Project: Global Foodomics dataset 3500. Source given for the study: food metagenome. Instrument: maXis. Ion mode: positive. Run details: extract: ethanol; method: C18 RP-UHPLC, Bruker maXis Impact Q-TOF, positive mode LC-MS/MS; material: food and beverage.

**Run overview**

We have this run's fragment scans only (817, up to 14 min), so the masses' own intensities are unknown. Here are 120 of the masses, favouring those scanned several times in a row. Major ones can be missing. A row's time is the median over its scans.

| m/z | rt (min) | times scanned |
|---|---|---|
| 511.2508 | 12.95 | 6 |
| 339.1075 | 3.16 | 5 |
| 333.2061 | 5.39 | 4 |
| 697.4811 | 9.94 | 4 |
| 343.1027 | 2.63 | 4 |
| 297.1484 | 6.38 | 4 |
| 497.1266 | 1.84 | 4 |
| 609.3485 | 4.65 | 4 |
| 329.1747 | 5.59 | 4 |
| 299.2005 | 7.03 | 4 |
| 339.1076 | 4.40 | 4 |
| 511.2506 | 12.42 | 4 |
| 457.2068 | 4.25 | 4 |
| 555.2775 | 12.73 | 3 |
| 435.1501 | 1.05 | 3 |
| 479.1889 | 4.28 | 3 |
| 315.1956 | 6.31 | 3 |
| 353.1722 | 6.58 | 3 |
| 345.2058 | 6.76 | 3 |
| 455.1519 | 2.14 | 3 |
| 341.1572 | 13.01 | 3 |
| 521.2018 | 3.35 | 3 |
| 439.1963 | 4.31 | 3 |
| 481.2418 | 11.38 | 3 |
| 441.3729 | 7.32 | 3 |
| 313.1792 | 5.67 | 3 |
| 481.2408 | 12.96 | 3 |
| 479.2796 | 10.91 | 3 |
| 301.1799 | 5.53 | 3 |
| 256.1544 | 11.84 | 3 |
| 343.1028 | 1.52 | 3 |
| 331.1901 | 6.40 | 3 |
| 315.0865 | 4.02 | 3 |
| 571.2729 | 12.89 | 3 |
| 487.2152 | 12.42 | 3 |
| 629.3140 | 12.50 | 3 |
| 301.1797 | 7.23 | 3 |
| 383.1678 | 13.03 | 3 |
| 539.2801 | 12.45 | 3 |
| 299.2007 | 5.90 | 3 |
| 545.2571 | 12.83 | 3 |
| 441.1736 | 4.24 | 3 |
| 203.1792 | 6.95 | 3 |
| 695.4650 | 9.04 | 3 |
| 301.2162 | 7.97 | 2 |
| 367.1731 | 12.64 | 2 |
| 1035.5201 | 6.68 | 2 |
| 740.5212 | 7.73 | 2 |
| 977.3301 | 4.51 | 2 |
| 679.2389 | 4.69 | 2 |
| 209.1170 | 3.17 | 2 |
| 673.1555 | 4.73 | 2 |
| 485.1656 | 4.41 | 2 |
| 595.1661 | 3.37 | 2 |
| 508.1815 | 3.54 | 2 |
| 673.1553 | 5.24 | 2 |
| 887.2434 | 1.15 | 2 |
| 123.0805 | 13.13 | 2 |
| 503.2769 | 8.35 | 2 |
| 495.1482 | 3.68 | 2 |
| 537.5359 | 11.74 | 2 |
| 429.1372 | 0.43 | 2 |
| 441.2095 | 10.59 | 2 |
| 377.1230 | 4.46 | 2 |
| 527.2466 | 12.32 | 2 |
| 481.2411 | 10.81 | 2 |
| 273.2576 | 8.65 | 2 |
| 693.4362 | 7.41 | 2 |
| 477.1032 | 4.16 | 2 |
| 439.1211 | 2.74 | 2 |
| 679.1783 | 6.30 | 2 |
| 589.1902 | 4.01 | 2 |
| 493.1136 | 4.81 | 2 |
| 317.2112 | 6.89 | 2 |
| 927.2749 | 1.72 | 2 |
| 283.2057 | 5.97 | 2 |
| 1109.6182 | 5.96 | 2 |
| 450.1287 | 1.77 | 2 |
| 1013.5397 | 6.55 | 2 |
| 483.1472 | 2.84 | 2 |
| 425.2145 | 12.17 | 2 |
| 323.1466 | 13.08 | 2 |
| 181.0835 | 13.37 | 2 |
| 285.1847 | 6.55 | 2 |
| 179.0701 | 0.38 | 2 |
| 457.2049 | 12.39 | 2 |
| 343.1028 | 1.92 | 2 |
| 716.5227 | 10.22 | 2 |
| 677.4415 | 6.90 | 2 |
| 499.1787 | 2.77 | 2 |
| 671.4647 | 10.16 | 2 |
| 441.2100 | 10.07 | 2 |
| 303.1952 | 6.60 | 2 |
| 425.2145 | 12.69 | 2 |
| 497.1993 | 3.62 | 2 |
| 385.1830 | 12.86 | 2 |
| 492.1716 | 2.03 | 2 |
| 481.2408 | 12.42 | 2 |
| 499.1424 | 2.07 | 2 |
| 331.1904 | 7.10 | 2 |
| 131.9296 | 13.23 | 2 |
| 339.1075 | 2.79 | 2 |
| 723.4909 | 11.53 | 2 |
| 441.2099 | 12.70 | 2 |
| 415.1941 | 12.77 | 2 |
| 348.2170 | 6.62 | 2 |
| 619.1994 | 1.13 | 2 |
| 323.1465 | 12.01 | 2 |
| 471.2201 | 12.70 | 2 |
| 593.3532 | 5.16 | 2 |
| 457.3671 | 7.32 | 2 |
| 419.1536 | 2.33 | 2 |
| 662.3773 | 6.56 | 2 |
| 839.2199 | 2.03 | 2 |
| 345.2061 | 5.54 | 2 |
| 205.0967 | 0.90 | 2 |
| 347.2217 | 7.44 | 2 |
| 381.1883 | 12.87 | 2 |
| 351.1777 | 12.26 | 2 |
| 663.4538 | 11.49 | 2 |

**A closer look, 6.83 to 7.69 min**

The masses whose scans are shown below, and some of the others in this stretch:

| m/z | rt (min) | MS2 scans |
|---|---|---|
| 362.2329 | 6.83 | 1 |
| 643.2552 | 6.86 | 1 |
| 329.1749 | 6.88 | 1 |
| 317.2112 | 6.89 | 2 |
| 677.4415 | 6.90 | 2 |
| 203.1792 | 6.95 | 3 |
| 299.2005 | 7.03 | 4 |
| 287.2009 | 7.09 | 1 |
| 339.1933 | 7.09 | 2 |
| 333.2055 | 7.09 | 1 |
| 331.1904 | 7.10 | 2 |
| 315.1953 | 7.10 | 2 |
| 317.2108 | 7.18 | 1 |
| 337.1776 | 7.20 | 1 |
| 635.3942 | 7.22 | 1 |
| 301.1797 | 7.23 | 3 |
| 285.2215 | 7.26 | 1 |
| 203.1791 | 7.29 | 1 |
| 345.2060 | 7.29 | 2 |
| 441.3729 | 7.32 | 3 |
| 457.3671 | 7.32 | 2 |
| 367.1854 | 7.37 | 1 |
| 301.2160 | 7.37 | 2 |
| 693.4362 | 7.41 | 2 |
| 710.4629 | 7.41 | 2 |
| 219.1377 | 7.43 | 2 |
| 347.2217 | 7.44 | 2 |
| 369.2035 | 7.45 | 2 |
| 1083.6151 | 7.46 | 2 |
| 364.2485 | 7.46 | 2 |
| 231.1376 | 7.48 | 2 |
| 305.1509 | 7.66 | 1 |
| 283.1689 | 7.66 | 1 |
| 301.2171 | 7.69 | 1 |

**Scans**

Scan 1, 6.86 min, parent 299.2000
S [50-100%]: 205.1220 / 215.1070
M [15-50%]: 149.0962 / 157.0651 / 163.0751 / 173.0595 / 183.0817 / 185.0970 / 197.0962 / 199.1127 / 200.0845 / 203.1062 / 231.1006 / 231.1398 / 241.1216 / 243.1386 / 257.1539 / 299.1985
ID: Composition C20H27O2+; not identified further. Estimated probability 0.98.
Peak formulas, by exact mass:
299.1985 = C20H27O2+ precursor
257.1539 = C17H21O2+ (C3H6 lost)
243.1386 = C16H19O2+ (C4H8 lost)
241.1216 = C16H17O2+ (C4H10 lost)
215.1070 = C14H15O2+ (C6H12 lost)
205.1220 = C13H17O2+ (C7H10 lost)
203.1062 = C13H15O2+ (C7H12 lost)
197.0962 = C14H13O+
173.0595 = C11H9O2+
163.0751 = C10H11O2+
157.0651 = C11H9O+
149.0962 = C10H13O+

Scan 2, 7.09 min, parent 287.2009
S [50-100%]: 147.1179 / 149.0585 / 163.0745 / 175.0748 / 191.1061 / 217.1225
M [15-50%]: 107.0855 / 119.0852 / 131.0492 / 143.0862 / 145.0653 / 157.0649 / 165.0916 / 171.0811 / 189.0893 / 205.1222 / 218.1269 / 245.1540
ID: Composition C19H27O2+; not identified further. Estimated probability 1.00.
Peak formulas, by exact mass:
245.1540 = C16H21O2+ (C3H6 lost)
217.1225 = C14H17O2+ (C5H10 lost)
205.1222 = C13H17O2+ (C6H10 lost)
191.1061 = C12H15O2+ (C7H12 lost)
175.0748 = C11H11O2+
171.0811 = C12H11O+
165.0916 = C10H13O2+
163.0745 = C10H11O2+
157.0649 = C11H9O+
145.0653 = C10H9O+
143.0862 = C11H11+
131.0492 = C9H7O+
119.0852 = C9H11+
107.0855 = C8H11+

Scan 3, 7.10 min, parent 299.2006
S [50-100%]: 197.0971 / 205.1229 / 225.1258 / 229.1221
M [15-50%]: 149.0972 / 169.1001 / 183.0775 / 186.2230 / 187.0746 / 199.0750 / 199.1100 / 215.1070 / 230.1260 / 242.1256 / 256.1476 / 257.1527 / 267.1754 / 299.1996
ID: Composition C20H27O2+; not identified further. This scan alone may not settle the call.

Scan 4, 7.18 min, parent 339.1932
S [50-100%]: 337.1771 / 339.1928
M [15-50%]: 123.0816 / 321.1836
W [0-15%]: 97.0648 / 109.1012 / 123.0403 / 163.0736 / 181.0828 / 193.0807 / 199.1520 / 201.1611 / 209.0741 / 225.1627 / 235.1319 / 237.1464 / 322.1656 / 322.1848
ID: Likely formula C20H28O3 ([M+Na]+, ion C20H28NaO3+).

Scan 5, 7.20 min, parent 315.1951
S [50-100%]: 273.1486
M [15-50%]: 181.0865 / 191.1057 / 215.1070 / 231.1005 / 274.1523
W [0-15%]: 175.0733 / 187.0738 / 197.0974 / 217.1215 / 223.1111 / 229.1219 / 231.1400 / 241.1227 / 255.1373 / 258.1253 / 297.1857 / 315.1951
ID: Composition C20H27O3+; not identified further. Estimated probability 1.00. Likely class: Prenol lipids.
Peak formulas, by exact mass:
315.1951 = C20H27O3+ precursor
297.1857 = C20H25O2+ (H2O lost)
273.1486 = C17H21O3+ (C3H6 lost)
255.1373 = C17H19O2+ (C3H8O lost)
241.1227 = C16H17O2+ (C4H10O lost)
231.1005 = C14H15O3+ (C6H12 lost)
229.1219 = C15H17O2+ (C5H10O lost)
217.1215 = C14H17O2+ (C6H10O lost)
215.1070 = C14H15O2+
191.1057 = C12H15O2+
181.0865 = C10H13O3+

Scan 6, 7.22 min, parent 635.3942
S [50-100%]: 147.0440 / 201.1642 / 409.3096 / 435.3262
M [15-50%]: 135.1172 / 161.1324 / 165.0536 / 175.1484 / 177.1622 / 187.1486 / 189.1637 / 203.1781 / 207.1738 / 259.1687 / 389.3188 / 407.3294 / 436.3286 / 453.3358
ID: Likely formula C39H54O7 ([M+H]+, ion C39H55O7+). Estimated probability 0.95.
Peak formulas, by exact mass:
453.3358 = C30H45O3+
435.3262 = C30H43O2+
409.3096 = C28H41O2+
407.3294 = C29H43O+
389.3188 = C29H41+
259.1687 = C17H23O2+
207.1738 = C14H23O+
201.1642 = C15H21+
189.1637 = C14H21+
187.1486 = C14H19+
175.1484 = C13H19+
165.0536 = C9H9O3+
161.1324 = C12H17+
147.0440 = C9H7O2+
135.1172 = C10H15+

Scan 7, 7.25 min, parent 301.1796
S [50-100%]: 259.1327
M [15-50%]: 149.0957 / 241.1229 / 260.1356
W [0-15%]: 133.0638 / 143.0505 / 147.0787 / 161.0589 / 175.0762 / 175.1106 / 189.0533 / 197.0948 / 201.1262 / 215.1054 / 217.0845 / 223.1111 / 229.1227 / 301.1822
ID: Likely formula C19H24O3 ([M+H]+, ion C19H25O3+). Estimated probability 0.90. Likely class: Prenol lipids.
Peak formulas, by exact mass:
301.1822 = C19H25O3+ precursor
259.1327 = C16H19O3+ (C3H6 lost)
241.1229 = C16H17O2+ (C3H8O lost)
229.1227 = C15H17O2+ (C4H8O lost)
223.1111 = C16H15O+
201.1262 = C14H17O+
175.1106 = C12H15O+
161.0589 = C10H9O2+
149.0957 = C10H13O+
133.0638 = C9H9O+
Ranked candidates for C19H24O3 [M+H]+:
Sageone, CC(C)c1cc2c(c(O)c1O)C1=C(CC2)C(C)(C)CCC1=O (28%)
CC(C)C1=C(O)C(=O)C2=C(C=C3C(C)(C)CCCC32C)C1=O (5%)
CC(C)C1=C(O)C2=C(C(=O)C1=O)C1CCCC(C)(C)C1C=C2 (4%)
none of these (63%)

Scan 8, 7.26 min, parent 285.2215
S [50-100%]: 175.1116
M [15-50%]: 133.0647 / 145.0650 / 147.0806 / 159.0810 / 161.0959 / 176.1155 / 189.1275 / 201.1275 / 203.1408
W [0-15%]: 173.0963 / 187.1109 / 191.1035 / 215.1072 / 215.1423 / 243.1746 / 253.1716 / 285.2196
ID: Composition C20H29O+; not identified further. Estimated probability 1.00. Likely class: Prenol lipids.
Peak formulas, by exact mass:
285.2196 = C20H29O+ precursor
243.1746 = C17H23O+ (C3H6 lost)
215.1423 = C15H19O+ (C5H10 lost)
201.1275 = C14H17O+ (C6H12 lost)
189.1275 = C13H17O+ (C7H12 lost)
187.1109 = C13H15O+ (C7H14 lost)
175.1116 = C12H15O+
173.0963 = C12H13O+
161.0959 = C11H13O+
159.0810 = C11H11O+
147.0806 = C10H11O+
145.0650 = C10H9O+
133.0647 = C9H9O+

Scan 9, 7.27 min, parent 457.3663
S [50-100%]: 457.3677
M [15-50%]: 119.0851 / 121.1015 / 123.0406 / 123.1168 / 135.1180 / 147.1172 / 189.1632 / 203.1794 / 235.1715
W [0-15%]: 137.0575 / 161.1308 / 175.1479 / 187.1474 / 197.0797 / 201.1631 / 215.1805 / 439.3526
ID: Composition C30H49O3+; not identified further.

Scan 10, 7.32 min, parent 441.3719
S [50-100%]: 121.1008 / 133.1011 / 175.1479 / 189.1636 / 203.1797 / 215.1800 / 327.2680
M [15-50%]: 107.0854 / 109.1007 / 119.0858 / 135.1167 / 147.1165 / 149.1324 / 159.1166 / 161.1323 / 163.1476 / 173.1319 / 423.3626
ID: Composition C30H49O2+; not identified further. Estimated probability 1.00.
Peak formulas, by exact mass:
423.3626 = C30H47O+ (H2O lost)
327.2680 = C23H35O+
215.1800 = C16H23+
203.1797 = C15H23+
189.1636 = C14H21+
175.1479 = C13H19+
173.1319 = C13H17+
163.1476 = C12H19+
161.1323 = C12H17+
159.1166 = C12H15+
149.1324 = C11H17+
147.1165 = C11H15+
135.1167 = C10H15+
133.1011 = C10H13+
121.1008 = C9H13+
119.0858 = C9H11+
109.1007 = C8H13+
107.0854 = C8H11+

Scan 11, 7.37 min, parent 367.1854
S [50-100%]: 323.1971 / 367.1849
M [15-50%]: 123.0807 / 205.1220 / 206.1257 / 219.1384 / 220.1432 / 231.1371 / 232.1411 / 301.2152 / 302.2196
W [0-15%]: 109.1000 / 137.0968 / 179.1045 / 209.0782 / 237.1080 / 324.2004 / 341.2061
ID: By mass alone: 123.0807 C8H11O+.

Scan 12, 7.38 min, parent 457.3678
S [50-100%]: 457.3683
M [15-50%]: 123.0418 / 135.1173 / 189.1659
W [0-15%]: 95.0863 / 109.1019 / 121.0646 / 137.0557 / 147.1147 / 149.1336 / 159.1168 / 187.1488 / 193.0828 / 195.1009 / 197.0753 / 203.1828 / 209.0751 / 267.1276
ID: Composition C30H49O3+; not identified further.

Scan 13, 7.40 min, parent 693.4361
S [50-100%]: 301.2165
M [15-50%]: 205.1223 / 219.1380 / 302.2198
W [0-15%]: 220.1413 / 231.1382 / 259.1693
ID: Composition C42H61O8+; not identified further. Estimated probability 0.97. Likely class: Prenol lipids.
Peak formulas, by exact mass:
301.2165 = C20H29O2+
259.1693 = C17H23O2+
231.1382 = C15H19O2+
219.1380 = C14H19O2+
205.1223 = C13H17O2+
Ranked candidates for C21H30O4 [2M+H]+:
COc1c(C(C)C)cc2c(c1O)C1(C(=O)O)CCCC(C)(C)C1CC2 (23%)
COc1c(O)c(C(C)C)cc2c1C1(C(=O)O)CCCC(C)(C)C1CC2 (18%)
12-Hydroxy-11-methoxy-8,11,13-abietatrien-20-oic acid, CCCc1cc2c(c(OC)c1O)C1(C(=O)O)CCCC(C)(C)C1CC2 (16%)
COC(=O)C12CCCC(C)(C)C1CCc1cc(C(C)C)c(O)c(O)c12 (8%)
COc1c(C(C)C)cc2c(c1O)C1(C)CCCC(C)(C(=O)O)C1CC2 (3%)
none of these (32%)

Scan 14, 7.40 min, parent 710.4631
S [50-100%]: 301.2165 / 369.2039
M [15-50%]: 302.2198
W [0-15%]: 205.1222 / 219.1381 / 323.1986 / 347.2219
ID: [2M+NH4]+ of C21H30O4; a weak lead is COc1c(C(C)C)cc2c(c1O)C1(C(=O)O)CCCC(C)(C)C1CC2 or something close to it. Estimated probability 0.66. Likely class: Prenol lipids. Another ion of the same compound would help confirm this.
Peak formulas, by exact mass:
347.2219 = C21H31O4+
301.2165 = C20H29O2+
219.1381 = C14H19O2+
205.1222 = C13H17O2+

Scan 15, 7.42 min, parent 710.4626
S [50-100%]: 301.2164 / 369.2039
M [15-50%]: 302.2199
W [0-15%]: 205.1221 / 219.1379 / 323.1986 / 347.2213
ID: [2M+NH4]+ of C21H30O4; a weak lead is COc1c(C(C)C)cc2c(c1O)C1(C(=O)O)CCCC(C)(C)C1CC2 or something close to it. Estimated probability 0.66. Likely class: Prenol lipids. Another ion of the same compound would help confirm this.
Peak formulas, by exact mass:
347.2213 = C21H31O4+
301.2164 = C20H29O2+
219.1379 = C14H19O2+
205.1221 = C13H17O2+

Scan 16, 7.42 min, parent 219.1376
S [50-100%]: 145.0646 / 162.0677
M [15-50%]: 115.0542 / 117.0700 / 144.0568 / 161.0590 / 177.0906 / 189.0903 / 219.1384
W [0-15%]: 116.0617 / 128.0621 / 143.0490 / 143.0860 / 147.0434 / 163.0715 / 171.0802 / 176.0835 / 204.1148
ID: Composition C14H19O2+; not identified further. Estimated probability 0.99.
Peak formulas, by exact mass:
219.1384 = C14H19O2+ precursor
189.0903 = C12H13O2+ (C2H6 lost)
177.0906 = C11H13O2+ (C3H6 lost)
176.0835 = C11H12O2+•
171.0802 = C12H11O+
162.0677 = C10H10O2+•
161.0590 = C10H9O2+ (C4H10 lost)
147.0434 = C9H7O2+ (C5H12 lost)
145.0646 = C10H9O+ (C4H10O lost)
144.0568 = C10H8O+•
143.0860 = C11H11+ (C3H8O2 lost)
117.0700 = C9H9+
116.0617 = C9H8+•
115.0542 = C9H7+

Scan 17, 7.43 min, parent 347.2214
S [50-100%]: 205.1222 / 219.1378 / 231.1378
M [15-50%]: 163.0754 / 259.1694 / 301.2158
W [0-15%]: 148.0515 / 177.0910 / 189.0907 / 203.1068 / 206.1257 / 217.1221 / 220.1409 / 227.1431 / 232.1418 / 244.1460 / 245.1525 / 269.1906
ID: [M+H]+ of C21H30O4; a weak lead is COc1c(C(C)C)cc2c(c1O)C1(C(=O)O)CCCC(C)(C)C1CC2 or something close to it. Estimated probability 0.70. Likely class: Prenol lipids.
Peak formulas, by exact mass:
301.2158 = C20H29O2+ (CH2O2 lost)
269.1906 = C19H25O+ (C2H6O3 lost)
259.1694 = C17H23O2+ (C4H8O2 lost)
245.1525 = C16H21O2+
231.1378 = C15H19O2+
227.1431 = C16H19O+
219.1378 = C14H19O2+
217.1221 = C14H17O2+
205.1222 = C13H17O2+
203.1068 = C13H15O2+
189.0907 = C12H13O2+
177.0910 = C11H13O2+
163.0754 = C10H11O2+
Ranked candidates for C21H30O4 [M+H]+:
COc1c(C(C)C)cc2c(c1O)C1(C(=O)O)CCCC(C)(C)C1CC2 (21%)
COc1c(O)c(C(C)C)cc2c1C1(C(=O)O)CCCC(C)(C)C1CC2 (15%)
COC(=O)C12CCCC(C)(C)C1CCc1cc(C(C)C)c(O)c(O)c12 (13%)
12-Hydroxy-11-methoxy-8,11,13-abietatrien-20-oic acid, CCCc1cc2c(c(OC)c1O)C1(C(=O)O)CCCC(C)(C)C1CC2 (9%)
CC(C)c1cc2c(c(O)c1O)C1(C(=O)O)CCCC(C)(C)C1(C)CC2 (4%)
none of these (38%)

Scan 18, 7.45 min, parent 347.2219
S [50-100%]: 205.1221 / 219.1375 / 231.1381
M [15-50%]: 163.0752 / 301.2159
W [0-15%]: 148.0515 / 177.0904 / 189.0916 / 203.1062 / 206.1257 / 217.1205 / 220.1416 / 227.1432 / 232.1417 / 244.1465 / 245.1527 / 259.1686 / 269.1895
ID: [M+H]+ of C21H30O4; a weak lead is COc1c(C(C)C)cc2c(c1O)C1(C(=O)O)CCCC(C)(C)C1CC2 or something close to it. Estimated probability 0.70. Likely class: Prenol lipids.
Peak formulas, by exact mass:
301.2159 = C20H29O2+ (CH2O2 lost)
269.1895 = C19H25O+ (C2H6O3 lost)
259.1686 = C17H23O2+ (C4H8O2 lost)
245.1527 = C16H21O2+
231.1381 = C15H19O2+
227.1432 = C16H19O+
219.1375 = C14H19O2+
205.1221 = C13H17O2+
203.1062 = C13H15O2+
189.0916 = C12H13O2+
177.0904 = C11H13O2+
163.0752 = C10H11O2+
Ranked candidates for C21H30O4 [M+H]+:
COc1c(C(C)C)cc2c(c1O)C1(C(=O)O)CCCC(C)(C)C1CC2 (21%)
COc1c(O)c(C(C)C)cc2c1C1(C(=O)O)CCCC(C)(C)C1CC2 (15%)
COC(=O)C12CCCC(C)(C)C1CCc1cc(C(C)C)c(O)c(O)c12 (13%)
12-Hydroxy-11-methoxy-8,11,13-abietatrien-20-oic acid, CCCc1cc2c(c(OC)c1O)C1(C(=O)O)CCCC(C)(C)C1CC2 (9%)
CC(C)c1cc2c(c(O)c1O)C1(C(=O)O)CCCC(C)(C)C1(C)CC2 (4%)
none of these (38%)

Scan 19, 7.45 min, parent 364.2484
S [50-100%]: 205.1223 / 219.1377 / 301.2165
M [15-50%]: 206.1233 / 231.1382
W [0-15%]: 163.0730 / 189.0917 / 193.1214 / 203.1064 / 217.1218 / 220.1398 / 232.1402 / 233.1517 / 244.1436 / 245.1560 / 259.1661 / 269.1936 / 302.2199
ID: Comes out with scan 17, and the two masses fit one molecule, C21H30O4, as [M+H]+ there and [M+NH4]+ here. The ion is then C21H34NO4+.
Peak formulas, by exact mass:
301.2165 = C20H29O2+ (CH5NO2 lost)
231.1382 = C15H19O2+
219.1377 = C14H19O2+
217.1218 = C14H17O2+
205.1223 = C13H17O2+
203.1064 = C13H15O2+
193.1214 = C12H17O2+
189.0917 = C12H13O2+
Ranked candidates for C21H30O4 [M+NH4]+:
COC(=O)C12CCCC(C)(C)C1CCc1cc(C(C)C)c(O)c(O)c12 (23%)
COc1c(C(C)C)cc2c(c1O)C1(C(=O)O)CCCC(C)(C)C1CC2 (16%)
COc1c(O)c(C(C)C)cc2c1C1(C(=O)O)CCCC(C)(C)C1CC2 (13%)
12-Hydroxy-11-methoxy-8,11,13-abietatrien-20-oic acid, CCCc1cc2c(c(OC)c1O)C1(C(=O)O)CCCC(C)(C)C1CC2 (10%)
CC(C)c1cc2c(c(O)c1O)C1(C(=O)O)CCCC(C)(C)C1(C)CC2 (8%)
none of these (30%)

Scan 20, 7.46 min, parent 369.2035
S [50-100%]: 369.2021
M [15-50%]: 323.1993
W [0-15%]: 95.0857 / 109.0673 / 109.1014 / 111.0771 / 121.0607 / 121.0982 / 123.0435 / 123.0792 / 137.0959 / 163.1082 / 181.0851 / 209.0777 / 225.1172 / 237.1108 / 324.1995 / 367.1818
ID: Appears at about the same time as scan 14, and together they fit one molecule, C21H30O4, as [2M+NH4]+ there and [M+Na]+ here. That would make the ion C21H30NaO4+.

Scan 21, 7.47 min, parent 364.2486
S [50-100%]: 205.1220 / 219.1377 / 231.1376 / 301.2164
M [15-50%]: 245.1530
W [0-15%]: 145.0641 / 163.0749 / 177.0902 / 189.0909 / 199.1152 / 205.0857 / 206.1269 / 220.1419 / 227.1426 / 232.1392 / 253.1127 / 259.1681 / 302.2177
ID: Appears at about the same time as scan 17, and the two masses fit one molecule, C21H30O4, as [M+H]+ there and [M+NH4]+ here. The ion is then C21H34NO4+.
Peak formulas, by exact mass:
301.2164 = C20H29O2+ (CH5NO2 lost)
259.1681 = C17H23O2+
245.1530 = C16H21O2+
231.1376 = C15H19O2+
219.1377 = C14H19O2+
205.1220 = C13H17O2+
205.0857 = C12H13O3+
189.0909 = C12H13O2+
177.0902 = C11H13O2+
163.0749 = C10H11O2+
145.0641 = C10H9O+
Ranked candidates for C21H30O4 [M+NH4]+:
COC(=O)C12CCCC(C)(C)C1CCc1cc(C(C)C)c(O)c(O)c12 (23%)
COc1c(C(C)C)cc2c(c1O)C1(C(=O)O)CCCC(C)(C)C1CC2 (16%)
COc1c(O)c(C(C)C)cc2c1C1(C(=O)O)CCCC(C)(C)C1CC2 (13%)
12-Hydroxy-11-methoxy-8,11,13-abietatrien-20-oic acid, CCCc1cc2c(c(OC)c1O)C1(C(=O)O)CCCC(C)(C)C1CC2 (10%)
CC(C)c1cc2c(c(O)c1O)C1(C(=O)O)CCCC(C)(C)C1(C)CC2 (8%)
none of these (30%)

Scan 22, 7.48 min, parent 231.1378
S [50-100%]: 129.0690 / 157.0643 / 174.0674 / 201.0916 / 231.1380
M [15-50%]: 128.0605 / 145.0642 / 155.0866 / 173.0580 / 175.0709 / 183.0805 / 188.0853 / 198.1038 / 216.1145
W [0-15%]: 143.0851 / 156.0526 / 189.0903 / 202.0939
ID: Composition C15H19O2+; not identified further. Estimated probability 1.00.
Peak formulas, by exact mass:
231.1380 = C15H19O2+ precursor
216.1145 = C14H16O2+•
201.0916 = C13H13O2+ (C2H6 lost)
198.1038 = C14H14O+•
189.0903 = C12H13O2+ (C3H6 lost)
183.0805 = C13H11O+
174.0674 = C11H10O2+•
157.0643 = C11H9O+ (C4H10O lost)
145.0642 = C10H9O+ (C5H10O lost)
143.0851 = C11H11+ (C4H8O2 lost)
129.0690 = C10H9+

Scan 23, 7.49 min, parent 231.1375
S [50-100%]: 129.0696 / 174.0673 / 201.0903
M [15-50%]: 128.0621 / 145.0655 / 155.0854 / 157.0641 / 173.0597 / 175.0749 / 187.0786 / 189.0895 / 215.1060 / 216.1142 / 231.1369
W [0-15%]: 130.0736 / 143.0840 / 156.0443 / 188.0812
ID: Likely formula C15H18O2 ([M+H]+, ion C15H19O2+). Estimated probability 0.77.
Peak formulas, by exact mass:
231.1369 = C15H19O2+ precursor
216.1142 = C14H16O2+•
215.1060 = C14H15O2+ (CH4 lost)
201.0903 = C13H13O2+ (C2H6 lost)
175.0749 = C11H11O2+ (C4H8 lost)
174.0673 = C11H10O2+•
173.0597 = C11H9O2+ (C4H10 lost)
157.0641 = C11H9O+ (C4H10O lost)
155.0854 = C12H11+ (C3H8O2 lost)
145.0655 = C10H9O+ (C5H10O lost)
129.0696 = C10H9+
128.0621 = C10H8+•

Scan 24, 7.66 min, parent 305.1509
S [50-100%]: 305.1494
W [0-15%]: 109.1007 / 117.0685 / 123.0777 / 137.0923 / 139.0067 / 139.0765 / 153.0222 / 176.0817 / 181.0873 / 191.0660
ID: Composition C19H22NaO2+; not identified further. Another ion of the same compound would help confirm this.

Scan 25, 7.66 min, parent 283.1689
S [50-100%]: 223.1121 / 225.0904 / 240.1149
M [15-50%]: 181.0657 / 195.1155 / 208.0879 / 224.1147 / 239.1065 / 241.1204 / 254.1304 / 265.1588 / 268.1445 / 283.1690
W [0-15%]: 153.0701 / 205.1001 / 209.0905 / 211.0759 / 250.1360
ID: Tentatively Miltirone, CC(C)C1=Cc2ccc3c(c2C(=O)C1=O)CCCC3(C)C (C19H22O2, [M+H]+). Estimated probability 0.61.
Peak formulas, by exact mass:
283.1690 = C19H23O2+ precursor
268.1445 = C18H20O2+•
265.1588 = C19H21O+ (H2O lost)
254.1304 = C17H18O2+•
250.1360 = C18H18O+•
240.1149 = C16H16O2+•
239.1065 = C16H15O2+ (C3H8 lost)
225.0904 = C15H13O2+ (C4H10 lost)
223.1121 = C16H15O+ (C3H8O lost)
211.0759 = C14H11O2+ (C5H12 lost)
208.0879 = C15H12O+•
205.1001 = C16H13+
153.0701 = C12H9+
Ranked candidates for C19H22O2 [M+H]+:
Miltirone, CC(C)C1=Cc2ccc3c(c2C(=O)C1=O)CCCC3(C)C (61%)
none of these (39%)

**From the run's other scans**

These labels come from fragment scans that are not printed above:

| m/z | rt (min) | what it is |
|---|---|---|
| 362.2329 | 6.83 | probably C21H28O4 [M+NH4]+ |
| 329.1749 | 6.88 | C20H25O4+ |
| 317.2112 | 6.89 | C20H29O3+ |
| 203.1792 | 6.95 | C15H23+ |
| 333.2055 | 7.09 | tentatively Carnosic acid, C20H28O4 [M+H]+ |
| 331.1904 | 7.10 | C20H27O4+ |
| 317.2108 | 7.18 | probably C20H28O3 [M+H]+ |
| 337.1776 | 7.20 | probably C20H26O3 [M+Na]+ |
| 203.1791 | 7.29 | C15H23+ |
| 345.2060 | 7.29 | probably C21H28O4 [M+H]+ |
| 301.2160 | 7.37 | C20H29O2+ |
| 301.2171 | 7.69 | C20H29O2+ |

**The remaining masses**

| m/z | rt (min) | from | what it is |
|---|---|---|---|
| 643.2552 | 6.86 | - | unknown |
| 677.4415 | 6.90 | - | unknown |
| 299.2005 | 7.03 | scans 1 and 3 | C20H27O2+ |
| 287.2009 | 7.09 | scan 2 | C19H27O2+ |
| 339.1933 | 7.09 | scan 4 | probably C20H28O3 [M+Na]+ |
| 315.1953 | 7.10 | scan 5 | C20H27O3+ |
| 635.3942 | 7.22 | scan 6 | probably C39H54O7 [M+H]+ |
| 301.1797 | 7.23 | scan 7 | probably C19H24O3 [M+H]+ |
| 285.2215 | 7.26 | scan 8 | C20H29O+ |
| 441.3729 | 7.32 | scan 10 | C30H49O2+ |
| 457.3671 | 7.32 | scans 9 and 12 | probably C30H49O3+ |
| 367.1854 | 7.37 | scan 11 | unknown |
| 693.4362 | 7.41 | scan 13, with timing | probably [2M+H]+ of the molecule that gives 347.2217 (C21H30O4) |
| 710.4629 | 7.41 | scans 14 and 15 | tentatively COc1c(C(C)C)cc2c(c1O)C1(C(=O)O)CCCC(C)(C)C1CC2 or an isomer, C21H30O4 [2M+NH4]+ |
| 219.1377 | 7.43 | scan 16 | C14H19O2+ |
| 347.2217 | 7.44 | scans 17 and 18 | tentatively COc1c(C(C)C)cc2c(c1O)C1(C(=O)O)CCCC(C)(C)C1CC2 or an isomer, C21H30O4 [M+H]+ |
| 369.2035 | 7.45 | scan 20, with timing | probably [M+Na]+ of the molecule that gives 347.2217 (C21H30O4) |
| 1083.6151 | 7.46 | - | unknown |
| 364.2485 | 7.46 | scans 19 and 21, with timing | probably [M+NH4]+ of the molecule that gives 347.2217 (C21H30O4) |
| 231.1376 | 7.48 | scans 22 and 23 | probably C15H18O2 [M+H]+ |
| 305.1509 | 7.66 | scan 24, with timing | probably [M+Na]+ of the molecule that gives 283.1689 (tentatively Miltirone) |
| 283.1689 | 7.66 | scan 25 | tentatively Miltirone, C19H22O2 [M+H]+ |

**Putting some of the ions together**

- At 7.44 min, 4 masses probably come from one molecule, tentatively COc1c(C(C)C)cc2c(c1O)C1(C(=O)O)CCCC(C)(C)C1CC2 or an isomer (C21H30O4): 347.2217 [M+H]+, 369.2035 [M+Na]+, 364.2485 [M+NH4]+ and 693.4362 [2M+H]+.
- At 7.66 min, 2 masses probably come from one molecule, tentatively Miltirone (C19H22O2): 283.1689 [M+H]+ and 305.1509 [M+Na]+.